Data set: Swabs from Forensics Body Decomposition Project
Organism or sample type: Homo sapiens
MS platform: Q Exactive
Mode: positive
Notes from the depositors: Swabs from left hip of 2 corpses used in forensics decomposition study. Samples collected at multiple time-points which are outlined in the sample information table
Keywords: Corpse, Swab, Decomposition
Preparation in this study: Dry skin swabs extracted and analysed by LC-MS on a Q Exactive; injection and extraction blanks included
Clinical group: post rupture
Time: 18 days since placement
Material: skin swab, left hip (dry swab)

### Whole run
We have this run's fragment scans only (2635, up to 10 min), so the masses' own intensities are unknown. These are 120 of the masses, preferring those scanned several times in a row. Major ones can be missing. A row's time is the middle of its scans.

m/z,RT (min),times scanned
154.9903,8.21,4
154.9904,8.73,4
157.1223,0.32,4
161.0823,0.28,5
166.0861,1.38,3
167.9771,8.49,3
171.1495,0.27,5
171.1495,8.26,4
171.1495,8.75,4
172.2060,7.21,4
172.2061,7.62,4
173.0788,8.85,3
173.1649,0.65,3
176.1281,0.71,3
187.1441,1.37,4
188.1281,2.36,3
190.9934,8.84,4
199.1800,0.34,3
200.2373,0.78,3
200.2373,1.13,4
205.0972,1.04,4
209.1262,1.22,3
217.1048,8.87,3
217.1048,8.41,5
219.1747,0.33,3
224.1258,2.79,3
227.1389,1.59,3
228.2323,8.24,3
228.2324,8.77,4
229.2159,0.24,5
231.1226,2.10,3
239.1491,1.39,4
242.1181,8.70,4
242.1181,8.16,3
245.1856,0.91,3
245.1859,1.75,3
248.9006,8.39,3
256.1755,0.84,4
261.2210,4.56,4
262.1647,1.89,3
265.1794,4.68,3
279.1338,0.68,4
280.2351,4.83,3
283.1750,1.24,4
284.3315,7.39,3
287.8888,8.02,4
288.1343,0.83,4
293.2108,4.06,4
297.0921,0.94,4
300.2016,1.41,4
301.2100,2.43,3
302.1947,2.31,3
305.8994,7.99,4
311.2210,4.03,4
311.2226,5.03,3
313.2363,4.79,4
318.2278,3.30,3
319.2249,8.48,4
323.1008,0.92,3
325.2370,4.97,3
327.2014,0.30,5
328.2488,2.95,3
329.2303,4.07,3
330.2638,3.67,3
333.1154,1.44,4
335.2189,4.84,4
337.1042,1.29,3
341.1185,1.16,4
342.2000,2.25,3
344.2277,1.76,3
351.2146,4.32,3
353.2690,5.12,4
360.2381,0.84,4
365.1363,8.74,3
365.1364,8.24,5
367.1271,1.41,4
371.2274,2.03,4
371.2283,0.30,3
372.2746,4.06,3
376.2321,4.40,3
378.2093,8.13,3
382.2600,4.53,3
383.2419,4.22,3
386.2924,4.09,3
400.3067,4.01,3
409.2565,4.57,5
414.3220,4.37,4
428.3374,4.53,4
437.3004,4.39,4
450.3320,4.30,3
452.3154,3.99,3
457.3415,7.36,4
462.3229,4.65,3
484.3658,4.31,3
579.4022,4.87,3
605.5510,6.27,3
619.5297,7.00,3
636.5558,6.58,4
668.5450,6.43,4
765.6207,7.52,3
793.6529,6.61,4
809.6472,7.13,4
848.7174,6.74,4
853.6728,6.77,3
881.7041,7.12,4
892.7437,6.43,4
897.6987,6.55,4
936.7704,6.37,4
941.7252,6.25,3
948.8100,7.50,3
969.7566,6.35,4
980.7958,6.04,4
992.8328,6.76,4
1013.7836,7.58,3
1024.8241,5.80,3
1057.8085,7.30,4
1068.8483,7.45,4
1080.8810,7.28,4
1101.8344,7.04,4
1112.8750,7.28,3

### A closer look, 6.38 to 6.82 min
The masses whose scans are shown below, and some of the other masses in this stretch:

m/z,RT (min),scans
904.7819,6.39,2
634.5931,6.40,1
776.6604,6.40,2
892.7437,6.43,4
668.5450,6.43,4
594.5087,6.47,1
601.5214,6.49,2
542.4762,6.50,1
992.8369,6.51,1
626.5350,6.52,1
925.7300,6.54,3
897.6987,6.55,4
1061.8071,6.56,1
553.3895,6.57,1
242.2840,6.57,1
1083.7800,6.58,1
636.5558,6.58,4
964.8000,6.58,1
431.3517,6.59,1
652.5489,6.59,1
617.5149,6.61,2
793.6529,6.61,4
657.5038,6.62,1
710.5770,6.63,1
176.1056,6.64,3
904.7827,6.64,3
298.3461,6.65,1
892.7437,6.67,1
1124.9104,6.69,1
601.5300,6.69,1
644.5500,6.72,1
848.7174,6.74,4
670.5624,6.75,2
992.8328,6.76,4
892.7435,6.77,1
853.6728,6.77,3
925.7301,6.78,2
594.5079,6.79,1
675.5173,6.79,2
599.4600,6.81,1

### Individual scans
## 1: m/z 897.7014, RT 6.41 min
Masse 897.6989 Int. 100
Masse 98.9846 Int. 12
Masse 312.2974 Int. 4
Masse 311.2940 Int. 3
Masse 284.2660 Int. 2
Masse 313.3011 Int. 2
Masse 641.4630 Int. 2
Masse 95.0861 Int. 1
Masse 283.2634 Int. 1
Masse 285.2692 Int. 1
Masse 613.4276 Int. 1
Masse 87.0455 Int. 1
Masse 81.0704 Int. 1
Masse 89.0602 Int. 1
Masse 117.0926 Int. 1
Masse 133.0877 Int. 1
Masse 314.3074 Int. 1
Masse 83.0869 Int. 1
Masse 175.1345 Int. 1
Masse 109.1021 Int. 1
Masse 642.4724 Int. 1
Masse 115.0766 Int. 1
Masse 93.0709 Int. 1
[M+Na]+ of C50H98O11; a weak lead is CCCCCCCCCCCCCCCCCC(=O)OCCOCCOCCOCCOCCOCCOCCOCCOC(=O)CCCCCCCCCCCCCCC or something close to it.
Annotated peaks:
- 81.0704 = C6H9+
- 93.0709 = C7H9+
- 95.0861 = C7H11+
- 109.1021 = C8H13+
- 283.2634 = C18H35O2+
- 311.2940 = C20H39O2+
- 613.4276 = C32H62NaO9+
- 641.4630 = C34H66NaO9+
- 897.6989 = C50H98NaO11+ precursor

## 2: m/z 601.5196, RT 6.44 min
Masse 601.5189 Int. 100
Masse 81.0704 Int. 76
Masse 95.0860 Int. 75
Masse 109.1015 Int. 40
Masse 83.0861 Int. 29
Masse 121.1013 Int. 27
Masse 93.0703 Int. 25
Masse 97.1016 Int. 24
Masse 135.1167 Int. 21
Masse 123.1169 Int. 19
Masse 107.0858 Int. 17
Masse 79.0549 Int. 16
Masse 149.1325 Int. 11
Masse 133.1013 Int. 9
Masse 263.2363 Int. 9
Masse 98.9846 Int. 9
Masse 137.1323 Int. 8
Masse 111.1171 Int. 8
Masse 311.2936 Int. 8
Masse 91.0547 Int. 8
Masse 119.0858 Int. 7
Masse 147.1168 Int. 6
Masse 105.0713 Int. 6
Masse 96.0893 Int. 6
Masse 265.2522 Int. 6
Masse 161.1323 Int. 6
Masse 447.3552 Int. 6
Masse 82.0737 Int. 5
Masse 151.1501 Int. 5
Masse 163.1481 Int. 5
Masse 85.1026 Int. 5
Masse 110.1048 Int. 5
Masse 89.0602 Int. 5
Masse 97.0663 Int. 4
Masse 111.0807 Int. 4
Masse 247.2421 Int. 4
Ion C39H69O4+, likely [M+H-H2O]+ of C39H70O5; structure open.
Annotated peaks:
- 79.0549 = C6H7+
- 81.0704 = C6H9+
- 83.0861 = C6H11+
- 91.0547 = C7H7+
- 93.0703 = C7H9+
- 95.0860 = C7H11+
- 97.1016 = C7H13+
- 107.0858 = C8H11+
- 109.1015 = C8H13+
- 111.0807 = C7H11O+
- 111.1171 = C8H15+
- 119.0858 = C9H11+
- 123.1169 = C9H15+
- 133.1013 = C10H13+
- 135.1167 = C10H15+
- 137.1323 = C10H17+
- 147.1168 = C11H15+
- 149.1325 = C11H17+
- 161.1323 = C12H17+
- 163.1481 = C12H19+
- 247.2421 = C18H31+
- 263.2363 = C18H31O+
- 265.2522 = C18H33O+
- 311.2936 = C20H39O2+
- 601.5189 = C39H69O4+ precursor

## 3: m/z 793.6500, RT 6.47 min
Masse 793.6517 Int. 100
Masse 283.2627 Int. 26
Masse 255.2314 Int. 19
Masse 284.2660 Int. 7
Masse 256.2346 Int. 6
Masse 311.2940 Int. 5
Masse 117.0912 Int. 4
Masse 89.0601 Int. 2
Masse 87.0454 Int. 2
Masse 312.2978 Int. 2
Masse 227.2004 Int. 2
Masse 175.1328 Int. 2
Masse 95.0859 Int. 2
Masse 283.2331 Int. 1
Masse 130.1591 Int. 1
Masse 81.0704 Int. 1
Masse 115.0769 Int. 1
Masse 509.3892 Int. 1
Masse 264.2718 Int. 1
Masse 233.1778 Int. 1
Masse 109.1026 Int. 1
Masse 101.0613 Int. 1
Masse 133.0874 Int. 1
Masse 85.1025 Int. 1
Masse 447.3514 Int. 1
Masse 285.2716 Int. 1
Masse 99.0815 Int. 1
By mass alone: 117.0912 C6H13O2+, 95.0859 C7H11+, 89.0601 C4H9O2+. No formula scored well. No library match.

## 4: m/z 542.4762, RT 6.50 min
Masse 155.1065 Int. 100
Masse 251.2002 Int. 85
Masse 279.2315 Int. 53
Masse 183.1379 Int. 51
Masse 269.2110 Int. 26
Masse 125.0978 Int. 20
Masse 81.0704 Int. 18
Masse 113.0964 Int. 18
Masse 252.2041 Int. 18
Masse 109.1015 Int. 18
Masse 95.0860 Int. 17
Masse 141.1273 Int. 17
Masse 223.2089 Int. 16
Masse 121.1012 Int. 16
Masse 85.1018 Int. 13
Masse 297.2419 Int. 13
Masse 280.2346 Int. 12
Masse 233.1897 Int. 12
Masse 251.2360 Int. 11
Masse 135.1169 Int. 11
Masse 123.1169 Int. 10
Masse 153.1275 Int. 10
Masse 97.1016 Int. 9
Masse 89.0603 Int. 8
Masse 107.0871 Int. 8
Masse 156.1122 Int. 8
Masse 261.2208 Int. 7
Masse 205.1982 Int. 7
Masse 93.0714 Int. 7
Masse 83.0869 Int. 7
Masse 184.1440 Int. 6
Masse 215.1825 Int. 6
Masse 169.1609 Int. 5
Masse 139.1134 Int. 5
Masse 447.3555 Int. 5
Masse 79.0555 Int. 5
Tentative formulas, best first: C32H64NO5+, score 0.59. The first would be C32H60O5 as [M+NH4]+. Under C32H64NO5+: assigned ions: 297.2419 C18H33O3+, 279.2315 C18H31O2+, 269.2110 C16H29O3+, 261.2208 C18H29O+, 251.2002 C16H27O2+, 233.1897 C16H25O+, 183.1379 C11H19O2+, 155.1065 C9H15O2+, 153.1275 C10H17O+, 141.1273 C9H17O+, 135.1169 C10H15+, 123.1169 C9H15+, 113.0964 C7H13O+, 109.1015 C8H13+, 97.1016 C7H13+, 95.0860 C7H11+, 85.1018 C6H13+, 81.0704 C6H9+. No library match.

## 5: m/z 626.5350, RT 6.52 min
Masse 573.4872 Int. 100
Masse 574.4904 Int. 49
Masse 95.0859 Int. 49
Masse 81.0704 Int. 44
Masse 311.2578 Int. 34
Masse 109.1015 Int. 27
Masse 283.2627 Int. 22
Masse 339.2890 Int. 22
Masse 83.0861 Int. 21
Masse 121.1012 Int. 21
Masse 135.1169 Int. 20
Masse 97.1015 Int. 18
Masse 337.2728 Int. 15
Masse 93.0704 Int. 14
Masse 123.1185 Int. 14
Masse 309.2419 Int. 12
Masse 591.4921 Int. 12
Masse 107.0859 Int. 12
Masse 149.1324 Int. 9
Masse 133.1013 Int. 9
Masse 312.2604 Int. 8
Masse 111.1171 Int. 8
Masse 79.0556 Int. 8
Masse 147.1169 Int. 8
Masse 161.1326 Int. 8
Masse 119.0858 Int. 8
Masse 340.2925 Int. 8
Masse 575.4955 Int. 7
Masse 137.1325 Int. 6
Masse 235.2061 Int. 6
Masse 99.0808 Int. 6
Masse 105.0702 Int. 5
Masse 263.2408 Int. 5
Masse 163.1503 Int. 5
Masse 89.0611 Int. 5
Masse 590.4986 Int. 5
Ion C37H72NO6+, likely [M+NH4]+ of C37H68O6; structure open.
Annotated peaks:
- 81.0704 = C6H9+
- 83.0861 = C6H11+
- 93.0704 = C7H9+
- 95.0859 = C7H11+
- 97.1015 = C7H13+
- 99.0808 = C6H11O+
- 105.0702 = C8H9+
- 107.0859 = C8H11+
- 109.1015 = C8H13+
- 111.1171 = C8H15+
- 119.0858 = C9H11+
- 133.1013 = C10H13+
- 135.1169 = C10H15+
- 137.1325 = C10H17+
- 147.1169 = C11H15+
- 149.1324 = C11H17+
- 161.1326 = C12H17+
- 235.2061 = C16H27O+
- 283.2627 = C18H35O2+
- 309.2419 = C19H33O3+
- 311.2578 = C19H35O3+
- 337.2728 = C21H37O3+
- 339.2890 = C21H39O3+
- 573.4872 = C37H65O4+ loss of 2 H2O + NH3

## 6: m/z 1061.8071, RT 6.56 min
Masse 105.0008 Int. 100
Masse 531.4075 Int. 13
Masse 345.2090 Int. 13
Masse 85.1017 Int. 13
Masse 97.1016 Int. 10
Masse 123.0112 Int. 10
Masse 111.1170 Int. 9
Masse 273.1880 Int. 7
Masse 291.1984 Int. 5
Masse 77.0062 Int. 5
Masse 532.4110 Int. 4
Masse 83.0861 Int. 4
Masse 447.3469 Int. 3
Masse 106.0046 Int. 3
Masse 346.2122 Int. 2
Best ion formula, uncertain: C60H117O10S2+.
Annotated peaks:
- 77.0062 = C2H5OS+
- 83.0861 = C6H11+
- 85.1017 = C6H13+
- 97.1016 = C7H13+
- 105.0008 = C3H5O2S+
- 111.1170 = C8H15+
- 123.0112 = C3H7O3S+
- 273.1880 = C15H29O2S+
- 291.1984 = C15H31O3S+
- 345.2090 = C18H33O4S+

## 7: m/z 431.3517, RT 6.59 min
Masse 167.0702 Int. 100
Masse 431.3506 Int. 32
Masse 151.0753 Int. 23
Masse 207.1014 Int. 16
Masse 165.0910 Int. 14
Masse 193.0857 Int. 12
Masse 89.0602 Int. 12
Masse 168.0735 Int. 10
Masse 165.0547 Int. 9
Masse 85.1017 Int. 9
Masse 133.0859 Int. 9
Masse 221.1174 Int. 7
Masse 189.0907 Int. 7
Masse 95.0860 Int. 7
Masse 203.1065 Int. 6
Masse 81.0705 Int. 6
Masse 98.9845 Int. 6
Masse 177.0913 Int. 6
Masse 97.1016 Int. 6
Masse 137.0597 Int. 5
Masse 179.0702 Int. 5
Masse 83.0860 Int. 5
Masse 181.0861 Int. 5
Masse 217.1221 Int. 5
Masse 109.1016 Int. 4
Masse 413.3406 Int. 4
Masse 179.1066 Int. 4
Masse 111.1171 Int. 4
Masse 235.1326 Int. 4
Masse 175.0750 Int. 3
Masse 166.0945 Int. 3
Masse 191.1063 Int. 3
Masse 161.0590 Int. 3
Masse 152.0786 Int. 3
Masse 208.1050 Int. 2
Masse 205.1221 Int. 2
Ion formula C28H47O3+; adduct and structure open.
Annotated peaks:
- 81.0705 = C6H9+
- 83.0860 = C6H11+
- 85.1017 = C6H13+
- 95.0860 = C7H11+
- 97.1016 = C7H13+
- 109.1016 = C8H13+
- 137.0597 = C8H9O2+
- 151.0753 = C9H11O2+
- 165.0547 = C9H9O3+
- 165.0910 = C10H13O2+
- 167.0702 = C9H11O3+
- 177.0913 = C11H13O2+
- 179.0702 = C10H11O3+
- 181.0861 = C10H13O3+
- 189.0907 = C12H13O2+
- 193.0857 = C11H13O3+
- 203.1065 = C13H15O2+
- 207.1014 = C12H15O3+
- 217.1221 = C14H17O2+
- 221.1174 = C13H17O3+
- 413.3406 = C28H45O2+ loss of H2O
- 431.3506 = C28H47O3+ precursor

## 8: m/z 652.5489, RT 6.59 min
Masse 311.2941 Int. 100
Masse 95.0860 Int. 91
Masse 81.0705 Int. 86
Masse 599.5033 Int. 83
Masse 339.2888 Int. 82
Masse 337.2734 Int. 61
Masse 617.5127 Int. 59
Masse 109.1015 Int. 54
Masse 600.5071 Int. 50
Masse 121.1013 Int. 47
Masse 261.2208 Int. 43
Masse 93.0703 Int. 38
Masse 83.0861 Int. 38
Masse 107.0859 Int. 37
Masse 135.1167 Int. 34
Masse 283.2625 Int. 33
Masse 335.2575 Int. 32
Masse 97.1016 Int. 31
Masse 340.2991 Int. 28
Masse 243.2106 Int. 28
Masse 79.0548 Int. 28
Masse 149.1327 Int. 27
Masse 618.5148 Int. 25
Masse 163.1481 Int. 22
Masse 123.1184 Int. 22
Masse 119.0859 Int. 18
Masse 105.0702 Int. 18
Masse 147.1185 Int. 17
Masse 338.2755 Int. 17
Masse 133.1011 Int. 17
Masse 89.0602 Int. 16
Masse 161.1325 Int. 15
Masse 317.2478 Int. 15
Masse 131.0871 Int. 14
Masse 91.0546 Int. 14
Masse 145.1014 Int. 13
Ion formula C39H74NO6+; adduct and structure open.
Annotated peaks:
- 79.0548 = C6H7+
- 81.0705 = C6H9+
- 83.0861 = C6H11+
- 91.0546 = C7H7+
- 93.0703 = C7H9+
- 95.0860 = C7H11+
- 97.1016 = C7H13+
- 105.0702 = C8H9+
- 107.0859 = C8H11+
- 109.1015 = C8H13+
- 119.0859 = C9H11+
- 133.1011 = C10H13+
- 135.1167 = C10H15+
- 145.1014 = C11H13+
- 149.1327 = C11H17+
- 161.1325 = C12H17+
- 163.1481 = C12H19+
- 243.2106 = C18H27+
- 261.2208 = C18H29O+
- 283.2625 = C18H35O2+
- 311.2941 = C20H39O2+
- 317.2478 = C21H33O2+
- 335.2575 = C21H35O3+
- 337.2734 = C21H37O3+
- 339.2888 = C21H39O3+
- 340.2991 = C24H38N+
- 599.5033 = C39H67O4+ loss of 2 H2O + NH3
- 617.5127 = C39H69O5+ loss of H2O + NH3

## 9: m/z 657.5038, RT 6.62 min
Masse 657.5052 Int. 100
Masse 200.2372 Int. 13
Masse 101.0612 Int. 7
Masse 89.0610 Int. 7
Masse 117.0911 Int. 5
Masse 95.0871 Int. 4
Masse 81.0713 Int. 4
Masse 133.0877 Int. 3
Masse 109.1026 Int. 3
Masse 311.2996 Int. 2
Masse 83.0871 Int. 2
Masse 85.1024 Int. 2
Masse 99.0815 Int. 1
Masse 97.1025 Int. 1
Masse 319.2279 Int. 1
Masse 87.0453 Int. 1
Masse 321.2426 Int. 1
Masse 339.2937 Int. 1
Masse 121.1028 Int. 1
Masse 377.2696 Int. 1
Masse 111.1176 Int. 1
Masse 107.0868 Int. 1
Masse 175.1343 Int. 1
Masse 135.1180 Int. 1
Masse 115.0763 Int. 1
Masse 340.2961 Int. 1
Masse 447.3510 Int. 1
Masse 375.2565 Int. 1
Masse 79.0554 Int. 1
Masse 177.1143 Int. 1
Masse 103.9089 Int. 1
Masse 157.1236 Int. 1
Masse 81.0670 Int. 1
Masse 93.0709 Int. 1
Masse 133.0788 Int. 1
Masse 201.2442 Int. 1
Ion formula C39H70NaO6+; adduct and structure open. Another ion of the same compound would help confirm this.

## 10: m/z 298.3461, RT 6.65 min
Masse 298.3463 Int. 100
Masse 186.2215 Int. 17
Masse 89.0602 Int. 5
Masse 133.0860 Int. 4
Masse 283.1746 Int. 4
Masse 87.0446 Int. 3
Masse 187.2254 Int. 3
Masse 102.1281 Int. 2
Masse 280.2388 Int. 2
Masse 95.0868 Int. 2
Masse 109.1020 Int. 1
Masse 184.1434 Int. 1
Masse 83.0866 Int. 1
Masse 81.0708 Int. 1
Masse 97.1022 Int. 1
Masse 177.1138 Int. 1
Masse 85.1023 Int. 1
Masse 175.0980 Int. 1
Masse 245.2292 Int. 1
Best ion formula, uncertain: C20H44N+.
Annotated peaks:
- 83.0866 = C6H11+
- 102.1281 = C6H16N+
- 186.2215 = C12H28N+
- 298.3463 = C20H44N+ precursor

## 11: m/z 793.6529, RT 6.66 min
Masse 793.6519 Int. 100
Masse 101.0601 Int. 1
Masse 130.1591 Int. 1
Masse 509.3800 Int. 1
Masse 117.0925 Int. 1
Best ion formula, uncertain: C46H90NaO8+. Another ion of the same compound would help confirm this.
Annotated peaks:
- 101.0601 = C5H9O2+
- 509.3800 = C28H54NaO6+
- 793.6519 = C46H90NaO8+ precursor

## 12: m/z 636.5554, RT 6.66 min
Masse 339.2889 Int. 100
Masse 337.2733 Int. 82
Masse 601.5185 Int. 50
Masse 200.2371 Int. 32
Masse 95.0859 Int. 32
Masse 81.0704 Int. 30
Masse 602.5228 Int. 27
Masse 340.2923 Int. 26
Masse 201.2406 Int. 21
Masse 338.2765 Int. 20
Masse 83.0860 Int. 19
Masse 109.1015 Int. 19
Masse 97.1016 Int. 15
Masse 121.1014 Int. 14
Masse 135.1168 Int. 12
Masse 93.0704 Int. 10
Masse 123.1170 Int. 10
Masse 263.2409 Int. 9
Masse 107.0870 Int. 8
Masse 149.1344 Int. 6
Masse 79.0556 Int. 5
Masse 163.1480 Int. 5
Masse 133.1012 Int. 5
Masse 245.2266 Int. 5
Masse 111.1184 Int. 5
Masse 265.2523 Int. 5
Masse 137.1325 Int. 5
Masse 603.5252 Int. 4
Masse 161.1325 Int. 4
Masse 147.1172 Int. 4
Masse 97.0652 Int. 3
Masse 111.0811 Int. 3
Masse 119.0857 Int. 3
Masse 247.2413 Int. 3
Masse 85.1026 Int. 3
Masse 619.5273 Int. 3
Ion formula C39H74NO5+; adduct and structure open.
Annotated peaks:
- 81.0704 = C6H9+
- 83.0860 = C6H11+
- 93.0704 = C7H9+
- 95.0859 = C7H11+
- 97.1016 = C7H13+
- 109.1015 = C8H13+
- 123.1170 = C9H15+
- 133.1012 = C10H13+
- 135.1168 = C10H15+
- 137.1325 = C10H17+
- 161.1325 = C12H17+
- 163.1480 = C12H19+
- 200.2371 = C13H30N+
- 245.2266 = C18H29+
- 265.2523 = C18H33O+
- 337.2733 = C21H37O3+
- 339.2889 = C21H39O3+
- 601.5185 = C39H69O4+ loss of H2O + NH3

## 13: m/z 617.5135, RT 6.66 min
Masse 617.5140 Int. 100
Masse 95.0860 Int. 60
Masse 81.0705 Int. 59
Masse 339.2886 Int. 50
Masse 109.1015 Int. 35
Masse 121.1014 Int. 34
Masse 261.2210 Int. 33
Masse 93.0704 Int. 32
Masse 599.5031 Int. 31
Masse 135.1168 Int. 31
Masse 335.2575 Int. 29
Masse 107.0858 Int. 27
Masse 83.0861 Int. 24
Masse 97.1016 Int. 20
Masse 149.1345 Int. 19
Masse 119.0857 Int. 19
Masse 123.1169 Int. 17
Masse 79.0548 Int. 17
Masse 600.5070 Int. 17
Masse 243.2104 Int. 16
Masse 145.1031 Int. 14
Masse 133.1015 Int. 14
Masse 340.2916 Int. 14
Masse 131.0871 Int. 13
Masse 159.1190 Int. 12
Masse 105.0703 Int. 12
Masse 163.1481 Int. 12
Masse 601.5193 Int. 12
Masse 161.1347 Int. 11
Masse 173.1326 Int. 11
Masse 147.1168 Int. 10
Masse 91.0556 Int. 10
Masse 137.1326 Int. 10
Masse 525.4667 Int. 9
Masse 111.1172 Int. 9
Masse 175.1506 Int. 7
Best ion formula, uncertain: C39H69O5+.
Annotated peaks:
- 79.0548 = C6H7+
- 81.0705 = C6H9+
- 83.0861 = C6H11+
- 93.0704 = C7H9+
- 95.0860 = C7H11+
- 97.1016 = C7H13+
- 105.0703 = C8H9+
- 107.0858 = C8H11+
- 109.1015 = C8H13+
- 111.1172 = C8H15+
- 119.0857 = C9H11+
- 123.1169 = C9H15+
- 133.1015 = C10H13+
- 135.1168 = C10H15+
- 137.1326 = C10H17+
- 147.1168 = C11H15+
- 163.1481 = C12H19+
- 173.1326 = C13H17+
- 243.2104 = C18H27+
- 261.2210 = C18H29O+
- 335.2575 = C21H35O3+
- 339.2886 = C21H39O3+
- 525.4667 = C36H61O2+ loss of C3H8O3
- 599.5031 = C39H67O4+ loss of H2O
- 617.5140 = C39H69O5+ precursor

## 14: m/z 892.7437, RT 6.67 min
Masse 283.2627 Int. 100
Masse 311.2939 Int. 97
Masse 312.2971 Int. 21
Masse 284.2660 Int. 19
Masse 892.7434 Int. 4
Likely CCCCCCCCCCCCCCCCCC(=O)OCCOCCOCCOCCOCCOCCOCCOCCOC(=O)CCCCCCCCCCCCCCC or a close isomer (C50H98O11, [M+NH4]+).
Annotated peaks:
- 283.2627 = C18H35O2+
- 311.2939 = C20H39O2+
- 892.7434 = C50H102NO11+ precursor

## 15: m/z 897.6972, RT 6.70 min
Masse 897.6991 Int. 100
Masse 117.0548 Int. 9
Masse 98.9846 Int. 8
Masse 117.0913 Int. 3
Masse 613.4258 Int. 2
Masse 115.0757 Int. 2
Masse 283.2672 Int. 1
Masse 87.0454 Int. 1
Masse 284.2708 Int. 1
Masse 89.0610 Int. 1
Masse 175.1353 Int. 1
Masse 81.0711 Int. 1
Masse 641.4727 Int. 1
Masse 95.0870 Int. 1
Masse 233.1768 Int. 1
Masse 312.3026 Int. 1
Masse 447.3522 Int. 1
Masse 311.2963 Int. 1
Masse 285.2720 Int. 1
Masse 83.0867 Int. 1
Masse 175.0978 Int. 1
[M+Na]+ of C50H98O11; a weak lead is CCCCCCCCCCCCCCCCCC(=O)OCCOCCOCCOCCOCCOCCOCCOCCOC(=O)CCCCCCCCCCCCCCC or something close to it. Another ion of the same compound would help confirm this.
Annotated peaks:
- 115.0757 = C6H11O2+
- 117.0548 = C5H9O3+
- 117.0913 = C6H13O2+
- 311.2963 = C20H39O2+
- 897.6991 = C50H98NaO11+ precursor

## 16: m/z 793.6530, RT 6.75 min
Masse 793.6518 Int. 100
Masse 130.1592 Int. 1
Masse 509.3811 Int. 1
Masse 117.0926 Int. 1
Best ion formula, uncertain: C46H90NaO8+. Another ion of the same compound would help confirm this.

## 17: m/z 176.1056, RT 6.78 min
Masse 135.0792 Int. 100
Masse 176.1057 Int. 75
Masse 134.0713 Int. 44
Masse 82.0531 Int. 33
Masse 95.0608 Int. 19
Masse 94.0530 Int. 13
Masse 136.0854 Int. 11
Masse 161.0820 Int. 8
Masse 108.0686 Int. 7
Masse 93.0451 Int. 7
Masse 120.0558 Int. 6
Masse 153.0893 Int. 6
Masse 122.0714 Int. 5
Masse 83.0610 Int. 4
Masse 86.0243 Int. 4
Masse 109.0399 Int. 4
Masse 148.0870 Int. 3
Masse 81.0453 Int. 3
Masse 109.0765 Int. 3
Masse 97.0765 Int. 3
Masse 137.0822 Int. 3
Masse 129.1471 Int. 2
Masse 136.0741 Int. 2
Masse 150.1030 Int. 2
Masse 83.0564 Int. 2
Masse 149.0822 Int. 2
By mass alone: 134.0713 C7H8N3+, 122.0714 C6H8N3+, 120.0558 C6H6N3+. No formula scored well. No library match.

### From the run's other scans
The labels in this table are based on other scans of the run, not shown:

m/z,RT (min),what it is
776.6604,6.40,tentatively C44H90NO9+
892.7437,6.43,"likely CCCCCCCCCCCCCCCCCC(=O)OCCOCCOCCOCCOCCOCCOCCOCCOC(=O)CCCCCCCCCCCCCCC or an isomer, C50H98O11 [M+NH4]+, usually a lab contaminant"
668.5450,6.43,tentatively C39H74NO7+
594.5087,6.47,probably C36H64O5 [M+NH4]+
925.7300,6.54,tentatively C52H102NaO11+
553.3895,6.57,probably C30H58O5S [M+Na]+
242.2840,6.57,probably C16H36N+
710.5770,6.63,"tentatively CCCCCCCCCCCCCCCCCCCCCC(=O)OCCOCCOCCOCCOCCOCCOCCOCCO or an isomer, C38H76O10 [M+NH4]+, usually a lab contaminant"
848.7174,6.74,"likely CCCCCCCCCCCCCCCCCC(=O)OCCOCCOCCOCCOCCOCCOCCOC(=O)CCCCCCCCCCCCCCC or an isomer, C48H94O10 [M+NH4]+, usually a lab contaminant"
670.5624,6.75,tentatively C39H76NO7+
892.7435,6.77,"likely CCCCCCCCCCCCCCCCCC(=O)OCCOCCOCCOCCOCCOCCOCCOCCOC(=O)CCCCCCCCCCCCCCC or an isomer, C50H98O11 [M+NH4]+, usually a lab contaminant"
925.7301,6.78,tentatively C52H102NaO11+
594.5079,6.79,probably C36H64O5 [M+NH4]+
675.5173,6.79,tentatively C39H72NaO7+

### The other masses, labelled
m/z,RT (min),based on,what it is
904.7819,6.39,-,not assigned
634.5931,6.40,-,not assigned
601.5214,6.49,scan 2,probably C39H70O5 [M+H-H2O]+
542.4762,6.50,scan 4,not assigned
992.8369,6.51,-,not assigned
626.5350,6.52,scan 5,probably C37H68O6 [M+NH4]+
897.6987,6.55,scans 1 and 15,"tentatively CCCCCCCCCCCCCCCCCC(=O)OCCOCCOCCOCCOCCOCCOCCOCCOC(=O)CCCCCCCCCCCCCCC or an isomer, C50H98O11 [M+Na]+, usually a lab contaminant"
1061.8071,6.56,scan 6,tentatively C60H117O10S2+
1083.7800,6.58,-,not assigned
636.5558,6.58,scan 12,C39H74NO5+
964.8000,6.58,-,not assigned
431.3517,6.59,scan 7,C28H47O3+
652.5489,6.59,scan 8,C39H74NO6+
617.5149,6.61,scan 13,tentatively C39H69O5+
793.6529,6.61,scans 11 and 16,tentatively C46H90NaO8+
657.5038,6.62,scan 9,probably C39H70NaO6+
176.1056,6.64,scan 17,not assigned
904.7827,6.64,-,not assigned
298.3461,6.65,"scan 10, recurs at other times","tentatively C20H44N+ (perhaps background, or a peak's tail)"
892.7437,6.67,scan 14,"likely CCCCCCCCCCCCCCCCCC(=O)OCCOCCOCCOCCOCCOCCOCCOCCOC(=O)CCCCCCCCCCCCCCC or an isomer, C50H98O11 [M+NH4]+, usually a lab contaminant"
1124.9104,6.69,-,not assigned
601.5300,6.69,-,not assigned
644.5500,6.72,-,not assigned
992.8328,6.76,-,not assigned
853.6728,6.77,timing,"probably [M+Na]+ of the molecule that gives 848.7174 (C48H94O10), usually a lab contaminant"
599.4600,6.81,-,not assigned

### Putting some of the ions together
- At 6.74 min, 2 masses probably come from one molecule, likely CCCCCCCCCCCCCCCCCC(=O)OCCOCCOCCOCCOCCOCCOCCOC(=O)CCCCCCCCCCCCCCC or an isomer (C48H94O10), usually a lab contaminant: 848.7174 [M+NH4]+ and 853.6728 [M+Na]+.